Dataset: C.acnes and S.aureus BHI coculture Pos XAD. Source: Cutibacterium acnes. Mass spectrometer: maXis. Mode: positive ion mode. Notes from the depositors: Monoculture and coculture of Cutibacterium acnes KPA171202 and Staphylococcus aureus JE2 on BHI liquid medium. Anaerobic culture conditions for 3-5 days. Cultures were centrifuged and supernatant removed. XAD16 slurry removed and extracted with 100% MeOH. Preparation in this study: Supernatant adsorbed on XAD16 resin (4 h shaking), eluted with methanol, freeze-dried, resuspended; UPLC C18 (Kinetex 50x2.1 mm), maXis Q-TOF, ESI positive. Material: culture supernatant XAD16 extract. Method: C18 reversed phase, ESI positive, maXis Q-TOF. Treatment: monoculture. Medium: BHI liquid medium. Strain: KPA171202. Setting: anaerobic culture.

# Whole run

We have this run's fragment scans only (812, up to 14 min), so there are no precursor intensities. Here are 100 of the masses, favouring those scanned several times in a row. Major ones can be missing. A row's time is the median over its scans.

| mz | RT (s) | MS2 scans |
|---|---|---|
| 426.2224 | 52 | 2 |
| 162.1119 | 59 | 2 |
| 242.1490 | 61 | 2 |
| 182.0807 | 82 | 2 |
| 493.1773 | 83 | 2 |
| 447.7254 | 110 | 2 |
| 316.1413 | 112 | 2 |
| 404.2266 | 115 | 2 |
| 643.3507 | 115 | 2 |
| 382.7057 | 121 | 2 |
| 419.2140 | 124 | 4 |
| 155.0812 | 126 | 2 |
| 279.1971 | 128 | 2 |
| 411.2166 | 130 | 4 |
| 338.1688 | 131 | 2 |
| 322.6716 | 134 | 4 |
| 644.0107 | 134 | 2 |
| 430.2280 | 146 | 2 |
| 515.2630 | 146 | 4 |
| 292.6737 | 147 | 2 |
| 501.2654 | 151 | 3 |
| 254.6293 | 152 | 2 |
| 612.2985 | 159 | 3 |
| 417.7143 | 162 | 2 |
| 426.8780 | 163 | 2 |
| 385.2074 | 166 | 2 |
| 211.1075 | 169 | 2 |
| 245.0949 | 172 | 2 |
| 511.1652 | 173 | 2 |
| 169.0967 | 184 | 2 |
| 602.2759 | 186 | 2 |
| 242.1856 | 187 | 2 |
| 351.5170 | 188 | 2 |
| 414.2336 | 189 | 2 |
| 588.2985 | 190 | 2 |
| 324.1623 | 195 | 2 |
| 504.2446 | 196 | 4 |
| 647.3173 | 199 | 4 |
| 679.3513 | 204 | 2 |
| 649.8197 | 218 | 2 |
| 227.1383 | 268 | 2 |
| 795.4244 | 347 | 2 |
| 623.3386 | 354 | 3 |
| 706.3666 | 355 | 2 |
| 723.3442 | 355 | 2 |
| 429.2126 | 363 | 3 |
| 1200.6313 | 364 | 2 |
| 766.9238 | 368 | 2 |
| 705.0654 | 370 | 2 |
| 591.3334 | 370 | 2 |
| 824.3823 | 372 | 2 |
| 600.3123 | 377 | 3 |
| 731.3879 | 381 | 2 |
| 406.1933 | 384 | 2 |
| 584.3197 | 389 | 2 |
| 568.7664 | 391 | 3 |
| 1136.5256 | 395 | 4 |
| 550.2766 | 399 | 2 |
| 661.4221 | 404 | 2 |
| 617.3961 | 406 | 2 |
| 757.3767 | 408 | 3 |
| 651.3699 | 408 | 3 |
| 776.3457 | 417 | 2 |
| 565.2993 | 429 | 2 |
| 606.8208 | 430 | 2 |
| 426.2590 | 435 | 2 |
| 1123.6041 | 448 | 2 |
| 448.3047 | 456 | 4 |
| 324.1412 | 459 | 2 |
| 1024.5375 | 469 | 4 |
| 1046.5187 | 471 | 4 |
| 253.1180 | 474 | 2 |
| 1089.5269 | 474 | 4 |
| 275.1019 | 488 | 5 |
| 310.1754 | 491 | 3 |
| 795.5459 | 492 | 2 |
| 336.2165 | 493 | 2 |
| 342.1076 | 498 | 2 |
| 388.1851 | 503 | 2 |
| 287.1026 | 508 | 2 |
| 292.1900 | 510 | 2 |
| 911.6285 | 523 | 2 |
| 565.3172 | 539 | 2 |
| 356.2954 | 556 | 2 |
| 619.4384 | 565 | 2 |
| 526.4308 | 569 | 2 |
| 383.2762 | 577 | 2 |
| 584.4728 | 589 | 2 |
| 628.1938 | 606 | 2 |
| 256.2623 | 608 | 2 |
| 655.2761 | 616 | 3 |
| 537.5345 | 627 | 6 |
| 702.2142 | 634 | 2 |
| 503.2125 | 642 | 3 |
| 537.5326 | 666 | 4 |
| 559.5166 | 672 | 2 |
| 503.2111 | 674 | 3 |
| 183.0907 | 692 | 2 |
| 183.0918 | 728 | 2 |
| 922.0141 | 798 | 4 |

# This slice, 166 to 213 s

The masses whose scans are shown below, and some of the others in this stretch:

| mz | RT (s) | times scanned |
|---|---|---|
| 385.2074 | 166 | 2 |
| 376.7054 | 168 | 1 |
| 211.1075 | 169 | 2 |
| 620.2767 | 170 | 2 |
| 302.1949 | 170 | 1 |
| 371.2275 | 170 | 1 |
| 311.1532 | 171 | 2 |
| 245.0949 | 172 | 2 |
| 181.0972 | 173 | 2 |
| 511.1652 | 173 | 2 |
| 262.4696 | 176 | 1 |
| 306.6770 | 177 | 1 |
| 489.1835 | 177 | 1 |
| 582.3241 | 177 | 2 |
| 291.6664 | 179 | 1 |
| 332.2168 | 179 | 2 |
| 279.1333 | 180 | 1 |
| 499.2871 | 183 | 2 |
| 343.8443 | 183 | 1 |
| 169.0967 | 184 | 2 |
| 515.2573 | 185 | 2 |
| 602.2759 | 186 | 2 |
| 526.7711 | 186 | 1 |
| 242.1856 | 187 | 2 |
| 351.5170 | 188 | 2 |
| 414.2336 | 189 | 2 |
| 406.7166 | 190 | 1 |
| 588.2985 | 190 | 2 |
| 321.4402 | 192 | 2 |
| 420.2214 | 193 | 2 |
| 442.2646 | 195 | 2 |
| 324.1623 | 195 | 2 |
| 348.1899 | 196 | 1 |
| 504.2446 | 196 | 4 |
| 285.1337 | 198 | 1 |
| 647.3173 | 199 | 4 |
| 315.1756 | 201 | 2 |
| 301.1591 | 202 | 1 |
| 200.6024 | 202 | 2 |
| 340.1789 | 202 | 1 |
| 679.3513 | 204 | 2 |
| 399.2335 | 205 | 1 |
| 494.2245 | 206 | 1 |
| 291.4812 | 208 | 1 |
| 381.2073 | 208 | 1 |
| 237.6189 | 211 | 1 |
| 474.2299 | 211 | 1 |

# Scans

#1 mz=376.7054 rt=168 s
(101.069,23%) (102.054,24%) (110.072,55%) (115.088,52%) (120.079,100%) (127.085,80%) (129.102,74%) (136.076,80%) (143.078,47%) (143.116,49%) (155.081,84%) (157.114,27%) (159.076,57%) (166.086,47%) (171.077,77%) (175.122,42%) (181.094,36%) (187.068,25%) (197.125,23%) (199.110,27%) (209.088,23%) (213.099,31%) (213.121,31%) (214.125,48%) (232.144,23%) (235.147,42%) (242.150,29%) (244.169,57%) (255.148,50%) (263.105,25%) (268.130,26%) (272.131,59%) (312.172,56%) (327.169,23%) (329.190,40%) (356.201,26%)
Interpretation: Low-mass fragments fit 159.076 C6H11N2O3+, 136.076 C8H10NO+, 129.102 C6H13N2O+, 102.054 C4H8NO2+. Possible markers: 136.076 (tyrosine immonium). No formula scored well. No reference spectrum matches.

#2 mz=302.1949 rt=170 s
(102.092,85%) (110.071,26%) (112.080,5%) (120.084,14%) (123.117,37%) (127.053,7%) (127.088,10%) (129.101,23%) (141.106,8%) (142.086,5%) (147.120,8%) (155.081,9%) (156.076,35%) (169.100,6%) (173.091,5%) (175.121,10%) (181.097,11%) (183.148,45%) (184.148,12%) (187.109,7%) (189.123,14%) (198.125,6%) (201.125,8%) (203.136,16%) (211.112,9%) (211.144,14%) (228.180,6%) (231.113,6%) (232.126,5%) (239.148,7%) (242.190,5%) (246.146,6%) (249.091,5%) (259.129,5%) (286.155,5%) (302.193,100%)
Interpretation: Low-mass fragments fit 123.117 C9H15+, 110.071 C5H8N3+, 102.092 C5H12NO+. Possible markers: 110.071 (histidine immonium). No formula scored well. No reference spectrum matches.

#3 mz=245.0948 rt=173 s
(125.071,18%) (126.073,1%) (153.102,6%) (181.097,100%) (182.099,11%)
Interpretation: Fragment formulas: 181.097 C9H13N2O2+, 153.102 C8H13N2O+, 125.071 C6H9N2O+. Tentatively Cyclo(L-Pro-OMet), C[S+]([O-])CCC1NC(=O)C2CCCN2C1=O or a related isomer (C10H16N2O3S, [M+H]+). Confidence 0.63. Class: Carboxylic acids and derivatives.

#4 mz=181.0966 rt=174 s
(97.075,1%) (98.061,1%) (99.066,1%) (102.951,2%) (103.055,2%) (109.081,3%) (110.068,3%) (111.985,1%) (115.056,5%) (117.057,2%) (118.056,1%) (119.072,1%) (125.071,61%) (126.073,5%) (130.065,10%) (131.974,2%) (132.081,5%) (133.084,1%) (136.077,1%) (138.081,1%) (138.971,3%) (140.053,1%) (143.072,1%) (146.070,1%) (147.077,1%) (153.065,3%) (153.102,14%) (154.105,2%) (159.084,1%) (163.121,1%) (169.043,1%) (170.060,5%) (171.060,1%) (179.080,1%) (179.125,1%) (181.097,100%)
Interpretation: Neutral losses: CO to 153.102. Fragment formulas: 153.102 C8H13N2O+, 125.071 C6H9N2O+. Best ion formula, uncertain: C9H13N2O2+. Confidence 0.80.

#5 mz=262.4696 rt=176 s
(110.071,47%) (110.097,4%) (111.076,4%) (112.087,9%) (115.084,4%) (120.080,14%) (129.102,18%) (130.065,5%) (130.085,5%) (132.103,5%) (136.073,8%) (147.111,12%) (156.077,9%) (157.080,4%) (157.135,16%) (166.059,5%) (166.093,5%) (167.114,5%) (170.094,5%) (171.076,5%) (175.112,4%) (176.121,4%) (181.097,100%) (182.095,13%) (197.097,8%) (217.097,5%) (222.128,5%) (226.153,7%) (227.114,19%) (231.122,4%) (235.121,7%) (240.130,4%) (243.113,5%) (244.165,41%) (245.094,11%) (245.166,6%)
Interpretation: No formula scored well. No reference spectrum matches.

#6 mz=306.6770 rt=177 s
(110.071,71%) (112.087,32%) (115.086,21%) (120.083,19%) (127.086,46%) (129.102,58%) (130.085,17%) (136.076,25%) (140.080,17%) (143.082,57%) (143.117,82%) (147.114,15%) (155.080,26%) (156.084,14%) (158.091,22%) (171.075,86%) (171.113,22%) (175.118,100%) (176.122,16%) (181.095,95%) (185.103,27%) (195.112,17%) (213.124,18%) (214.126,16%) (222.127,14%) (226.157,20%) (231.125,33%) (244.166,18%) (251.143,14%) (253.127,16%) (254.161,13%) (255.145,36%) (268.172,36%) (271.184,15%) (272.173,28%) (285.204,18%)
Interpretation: No formula scored well. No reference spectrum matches.

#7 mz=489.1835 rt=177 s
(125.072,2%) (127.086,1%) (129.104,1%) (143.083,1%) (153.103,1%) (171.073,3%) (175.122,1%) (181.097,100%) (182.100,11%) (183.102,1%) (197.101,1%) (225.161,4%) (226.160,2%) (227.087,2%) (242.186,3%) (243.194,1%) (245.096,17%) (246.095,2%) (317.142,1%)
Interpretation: Comes out with scan 3, and together they fit one molecule, C10H16N2O3S, as [M+H]+ there and [2M+H]+ here. The ion is then C20H33N4O6S2+.

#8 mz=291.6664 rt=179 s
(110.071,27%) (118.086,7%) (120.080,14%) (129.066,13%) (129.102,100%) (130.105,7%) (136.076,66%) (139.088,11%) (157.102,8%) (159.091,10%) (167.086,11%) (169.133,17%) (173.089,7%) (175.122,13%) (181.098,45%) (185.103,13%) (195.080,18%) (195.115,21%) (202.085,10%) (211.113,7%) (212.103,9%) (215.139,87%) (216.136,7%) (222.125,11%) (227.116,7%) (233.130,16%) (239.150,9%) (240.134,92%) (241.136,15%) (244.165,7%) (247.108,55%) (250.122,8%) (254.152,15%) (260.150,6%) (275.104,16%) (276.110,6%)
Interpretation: No formula scored well. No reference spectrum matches.

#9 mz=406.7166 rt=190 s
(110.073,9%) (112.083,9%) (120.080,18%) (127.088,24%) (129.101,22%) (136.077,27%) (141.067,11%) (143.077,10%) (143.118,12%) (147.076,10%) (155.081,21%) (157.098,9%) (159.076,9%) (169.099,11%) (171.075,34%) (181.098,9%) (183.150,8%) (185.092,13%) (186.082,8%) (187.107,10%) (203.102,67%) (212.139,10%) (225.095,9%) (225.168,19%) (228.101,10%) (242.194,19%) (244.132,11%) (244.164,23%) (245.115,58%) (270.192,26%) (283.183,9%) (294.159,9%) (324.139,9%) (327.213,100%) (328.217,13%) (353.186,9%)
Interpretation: Low-mass fragments fit 159.076 C6H11N2O3+, 147.076 C5H11N2O3+, 143.118 C7H15N2O+. No formula scored well. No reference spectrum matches.

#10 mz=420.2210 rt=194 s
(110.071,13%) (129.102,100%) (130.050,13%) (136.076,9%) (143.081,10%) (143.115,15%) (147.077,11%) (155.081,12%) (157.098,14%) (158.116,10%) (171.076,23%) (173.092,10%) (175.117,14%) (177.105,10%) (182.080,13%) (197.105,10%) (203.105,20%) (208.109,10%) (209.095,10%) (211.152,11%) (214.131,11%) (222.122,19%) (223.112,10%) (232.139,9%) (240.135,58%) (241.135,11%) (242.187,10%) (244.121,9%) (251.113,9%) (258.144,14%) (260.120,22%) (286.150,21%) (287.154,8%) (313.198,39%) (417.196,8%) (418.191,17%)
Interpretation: Low-mass fragments fit 171.076 C7H11N2O3+, 143.081 C6H11N2O2+, 136.076 C8H10NO+, 130.050 C5H8NO3+. No formula scored well. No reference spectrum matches.

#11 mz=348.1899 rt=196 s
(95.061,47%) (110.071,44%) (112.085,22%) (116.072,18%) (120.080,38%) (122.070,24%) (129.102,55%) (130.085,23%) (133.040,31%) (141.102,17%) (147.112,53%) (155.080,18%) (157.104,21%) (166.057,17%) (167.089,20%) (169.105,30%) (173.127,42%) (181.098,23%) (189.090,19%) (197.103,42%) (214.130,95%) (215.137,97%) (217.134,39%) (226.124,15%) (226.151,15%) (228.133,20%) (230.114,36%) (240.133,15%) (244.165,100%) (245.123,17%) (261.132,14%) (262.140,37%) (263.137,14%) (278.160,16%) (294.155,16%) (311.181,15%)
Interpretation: Low-mass fragments fit 147.112 C6H15N2O2+, 129.102 C6H13N2O+, 122.070 C6H8N3+, 120.080 C8H10N+. Possible markers: 120.080 (phenylalanine immonium). No formula scored well. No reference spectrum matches.

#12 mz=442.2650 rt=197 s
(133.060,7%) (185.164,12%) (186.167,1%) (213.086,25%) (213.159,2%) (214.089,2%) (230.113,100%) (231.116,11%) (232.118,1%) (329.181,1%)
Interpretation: Assigned ions: 230.113 C9H16N3O4+, 213.086 C9H13N2O4+, 185.164 C10H21N2O+. Likely formula C20H35N5O6 ([M+H]+, ion C20H36N5O6+). Confidence 1.00.
Candidates for C20H35N5O6 [M+H]+, with the chance of each:
0.10 CCC(C)C(N)C(=O)NC(C(=O)N1CCCC1C(=O)NC(CC(N)=O)C(=O)O)C(C)C (in silico)
0.07 CC(C)CC(N)C(=O)NC(C(=O)N1CCCC1C(=O)NC(CC(N)=O)C(=O)O)C(C)C (in silico)
0.83 something else

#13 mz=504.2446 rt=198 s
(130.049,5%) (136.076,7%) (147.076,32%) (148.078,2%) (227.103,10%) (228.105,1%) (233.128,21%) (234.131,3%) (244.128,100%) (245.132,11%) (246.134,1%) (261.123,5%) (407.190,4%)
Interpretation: Likely formula C24H33N5O7 ([M+H]+, ion C24H34N5O7+). Confidence 0.99. Class: Polypeptides.
Candidates for C24H33N5O7 [M+H]+, with the chance of each:
0.23 NC(=O)CCC(NC(=O)C1CCCN1C(=O)C(Cc1ccc(O)cc1)NC(=O)C1CCCN1)C(=O)O (in silico)
0.77 something else

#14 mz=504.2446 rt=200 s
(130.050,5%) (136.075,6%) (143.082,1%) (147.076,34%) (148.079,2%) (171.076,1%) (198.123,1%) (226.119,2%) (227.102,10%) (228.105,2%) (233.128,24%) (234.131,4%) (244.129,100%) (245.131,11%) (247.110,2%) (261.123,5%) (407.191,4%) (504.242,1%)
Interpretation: Fragment formulas: 244.129 C10H18N3O4+, 233.128 C13H17N2O2+, 147.076 C5H11N2O3+. Likely formula C24H33N5O7 ([M+H]+, ion C24H34N5O7+). Confidence 0.99. Class: Polypeptides.
Candidates for C24H33N5O7 [M+H]+, with the chance of each:
0.23 NC(=O)CCC(NC(=O)C1CCCN1C(=O)C(Cc1ccc(O)cc1)NC(=O)C1CCCN1)C(=O)O (in silico)
0.77 something else

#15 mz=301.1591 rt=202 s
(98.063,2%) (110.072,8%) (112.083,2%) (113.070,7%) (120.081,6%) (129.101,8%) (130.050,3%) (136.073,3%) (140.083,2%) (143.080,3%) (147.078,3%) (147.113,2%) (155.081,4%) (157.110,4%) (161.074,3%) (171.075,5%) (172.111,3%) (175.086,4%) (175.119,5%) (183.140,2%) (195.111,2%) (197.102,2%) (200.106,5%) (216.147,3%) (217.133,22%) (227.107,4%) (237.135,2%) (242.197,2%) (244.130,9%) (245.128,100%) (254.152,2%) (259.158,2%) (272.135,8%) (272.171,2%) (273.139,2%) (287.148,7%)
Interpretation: Low-mass fragments fit 120.081 C8H10N+, 113.070 C5H9N2O+. No formula scored well. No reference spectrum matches.

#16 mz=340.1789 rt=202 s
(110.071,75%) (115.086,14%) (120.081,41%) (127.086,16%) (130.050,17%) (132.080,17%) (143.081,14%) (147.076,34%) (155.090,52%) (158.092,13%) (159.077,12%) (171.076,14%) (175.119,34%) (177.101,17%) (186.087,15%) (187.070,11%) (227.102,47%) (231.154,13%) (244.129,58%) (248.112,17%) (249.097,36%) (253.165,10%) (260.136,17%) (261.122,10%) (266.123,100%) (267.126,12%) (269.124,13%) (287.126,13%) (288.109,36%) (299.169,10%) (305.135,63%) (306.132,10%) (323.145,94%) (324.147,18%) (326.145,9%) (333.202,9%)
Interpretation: Low-mass fragments fit 143.081 C6H11N2O2+, 132.080 C9H10N+, 130.050 C5H8NO3+, 120.081 C8H10N+, 115.086 C5H11N2O+. Possible markers: 120.081 (phenylalanine immonium). No formula scored well. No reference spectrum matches.

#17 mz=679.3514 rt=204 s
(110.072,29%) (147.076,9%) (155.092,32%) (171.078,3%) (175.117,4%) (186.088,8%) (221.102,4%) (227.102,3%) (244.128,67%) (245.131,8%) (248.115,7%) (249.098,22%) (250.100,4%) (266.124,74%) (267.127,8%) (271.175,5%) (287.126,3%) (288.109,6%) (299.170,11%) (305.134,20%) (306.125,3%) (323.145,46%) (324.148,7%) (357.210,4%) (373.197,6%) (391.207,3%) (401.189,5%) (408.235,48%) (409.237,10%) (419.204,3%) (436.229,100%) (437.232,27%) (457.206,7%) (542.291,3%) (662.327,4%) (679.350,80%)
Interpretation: Peaks explained: 244.128 C10H18N3O4+, 155.092 C6H11N4O+, 110.072 C5H8N3+. Likely formula C29H46N10O9 ([M+H]+, ion C29H47N10O9+). Confidence 0.99. Class: Polypeptides.
Candidates for C29H46N10O9 [M+H]+, with the chance of each:
0.46 CC(C)CC(NC(=O)CNC(=O)C(CCC(N)=O)NC(=O)C(N)Cc1cnc[nH]1)C(=O)N1CCCC1C(=O)NC(CCC(N)=O)C(=O)O
0.05 CCC(C)C(NC(=O)CNC(=O)C(CCC(N)=O)NC(=O)C(N)Cc1cnc[nH]1)C(=O)N1CCCC1C(=O)NC(CCC(N)=O)C(=O)O (in silico)
0.49 something else

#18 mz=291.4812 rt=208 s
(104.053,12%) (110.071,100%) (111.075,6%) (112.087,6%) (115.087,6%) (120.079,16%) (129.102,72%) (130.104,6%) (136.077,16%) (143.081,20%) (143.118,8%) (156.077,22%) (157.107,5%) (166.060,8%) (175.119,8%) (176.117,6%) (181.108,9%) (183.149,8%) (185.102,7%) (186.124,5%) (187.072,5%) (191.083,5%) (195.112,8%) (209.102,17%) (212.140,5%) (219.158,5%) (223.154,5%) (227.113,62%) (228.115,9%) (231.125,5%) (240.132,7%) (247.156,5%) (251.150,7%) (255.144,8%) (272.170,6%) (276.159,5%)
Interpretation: No formula scored well. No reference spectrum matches.

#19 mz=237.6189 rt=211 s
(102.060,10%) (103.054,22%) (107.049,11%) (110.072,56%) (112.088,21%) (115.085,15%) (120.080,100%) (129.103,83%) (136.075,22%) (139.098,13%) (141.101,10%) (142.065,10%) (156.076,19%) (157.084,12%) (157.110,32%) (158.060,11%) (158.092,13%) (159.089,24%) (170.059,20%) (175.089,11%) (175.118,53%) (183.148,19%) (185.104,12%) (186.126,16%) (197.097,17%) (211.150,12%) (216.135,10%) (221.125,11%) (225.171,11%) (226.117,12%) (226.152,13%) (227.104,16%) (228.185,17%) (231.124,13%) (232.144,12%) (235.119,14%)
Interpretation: No formula scored well. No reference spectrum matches.

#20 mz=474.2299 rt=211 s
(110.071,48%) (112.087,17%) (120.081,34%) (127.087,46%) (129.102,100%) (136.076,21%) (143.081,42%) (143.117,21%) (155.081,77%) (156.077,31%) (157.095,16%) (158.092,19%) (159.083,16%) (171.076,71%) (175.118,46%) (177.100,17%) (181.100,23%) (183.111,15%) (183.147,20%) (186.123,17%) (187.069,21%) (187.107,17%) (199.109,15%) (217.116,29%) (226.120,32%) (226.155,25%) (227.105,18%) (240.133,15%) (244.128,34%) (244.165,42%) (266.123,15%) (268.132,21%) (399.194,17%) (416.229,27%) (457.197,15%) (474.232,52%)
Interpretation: Low-mass fragments fit 171.076 C7H11N2O3+, 143.081 C6H11N2O2+, 136.076 C8H10NO+, 127.087 C6H11N2O+, 120.081 C8H10N+. Possible markers: 136.076 (tyrosine immonium), 120.081 (phenylalanine immonium). No formula scored well. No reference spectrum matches.

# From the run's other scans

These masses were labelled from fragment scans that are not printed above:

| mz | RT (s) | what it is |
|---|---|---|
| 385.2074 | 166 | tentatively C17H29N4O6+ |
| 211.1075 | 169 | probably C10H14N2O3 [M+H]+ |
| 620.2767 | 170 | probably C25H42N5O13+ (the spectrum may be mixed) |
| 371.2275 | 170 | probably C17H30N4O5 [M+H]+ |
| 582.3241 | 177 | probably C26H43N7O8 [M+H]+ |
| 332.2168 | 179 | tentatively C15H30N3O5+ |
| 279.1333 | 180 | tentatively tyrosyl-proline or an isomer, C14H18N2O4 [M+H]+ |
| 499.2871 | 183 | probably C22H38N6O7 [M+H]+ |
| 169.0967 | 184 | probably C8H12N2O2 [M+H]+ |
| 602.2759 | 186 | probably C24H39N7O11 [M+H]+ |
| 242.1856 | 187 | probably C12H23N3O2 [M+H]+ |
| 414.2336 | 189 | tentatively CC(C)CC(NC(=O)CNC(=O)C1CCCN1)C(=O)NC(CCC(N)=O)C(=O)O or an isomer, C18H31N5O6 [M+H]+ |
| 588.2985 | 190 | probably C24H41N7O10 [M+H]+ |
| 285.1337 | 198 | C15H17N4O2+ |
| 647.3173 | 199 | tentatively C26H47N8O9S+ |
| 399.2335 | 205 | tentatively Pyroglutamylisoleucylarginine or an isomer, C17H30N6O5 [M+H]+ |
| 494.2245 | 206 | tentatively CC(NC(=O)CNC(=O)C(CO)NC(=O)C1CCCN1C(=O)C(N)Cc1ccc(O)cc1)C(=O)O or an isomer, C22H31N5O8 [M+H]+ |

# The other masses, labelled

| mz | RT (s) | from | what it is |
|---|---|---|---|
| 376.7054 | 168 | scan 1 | unknown |
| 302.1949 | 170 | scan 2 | unknown |
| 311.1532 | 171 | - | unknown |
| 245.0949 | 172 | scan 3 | tentatively Cyclo(L-Pro-OMet) or an isomer, C10H16N2O3S [M+H]+ |
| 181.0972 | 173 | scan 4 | tentatively C9H13N2O2+ |
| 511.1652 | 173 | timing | probably [2M+Na]+ of the molecule that gives 245.0949 (tentatively Cyclo(L-Pro-OMet) or an isomer) |
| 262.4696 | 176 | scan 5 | unknown |
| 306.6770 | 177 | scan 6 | unknown |
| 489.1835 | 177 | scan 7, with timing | probably [2M+H]+ of the molecule that gives 245.0949 (tentatively Cyclo(L-Pro-OMet) or an isomer) |
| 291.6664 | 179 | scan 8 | unknown |
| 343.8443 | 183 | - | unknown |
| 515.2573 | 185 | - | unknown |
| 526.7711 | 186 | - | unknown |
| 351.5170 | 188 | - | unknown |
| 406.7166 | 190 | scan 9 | unknown |
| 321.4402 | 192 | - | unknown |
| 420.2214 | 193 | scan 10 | unknown |
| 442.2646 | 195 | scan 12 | probably C20H35N5O6 [M+H]+ |
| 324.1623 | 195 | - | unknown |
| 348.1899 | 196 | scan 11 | unknown |
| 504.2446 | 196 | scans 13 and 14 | probably C24H33N5O7 [M+H]+ |
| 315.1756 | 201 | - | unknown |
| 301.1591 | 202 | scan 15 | unknown |
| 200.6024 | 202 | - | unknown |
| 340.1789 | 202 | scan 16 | unknown |
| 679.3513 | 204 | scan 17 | probably C29H46N10O9 [M+H]+ |
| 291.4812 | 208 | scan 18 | unknown |
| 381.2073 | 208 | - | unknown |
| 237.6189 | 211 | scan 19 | unknown |
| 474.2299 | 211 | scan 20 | unknown |

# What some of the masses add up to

- At 172 s, 3 masses probably come from one molecule, tentatively Cyclo(L-Pro-OMet) or an isomer (C10H16N2O3S): 245.0949 [M+H]+, 489.1835 [2M+H]+ and 511.1652 [2M+Na]+.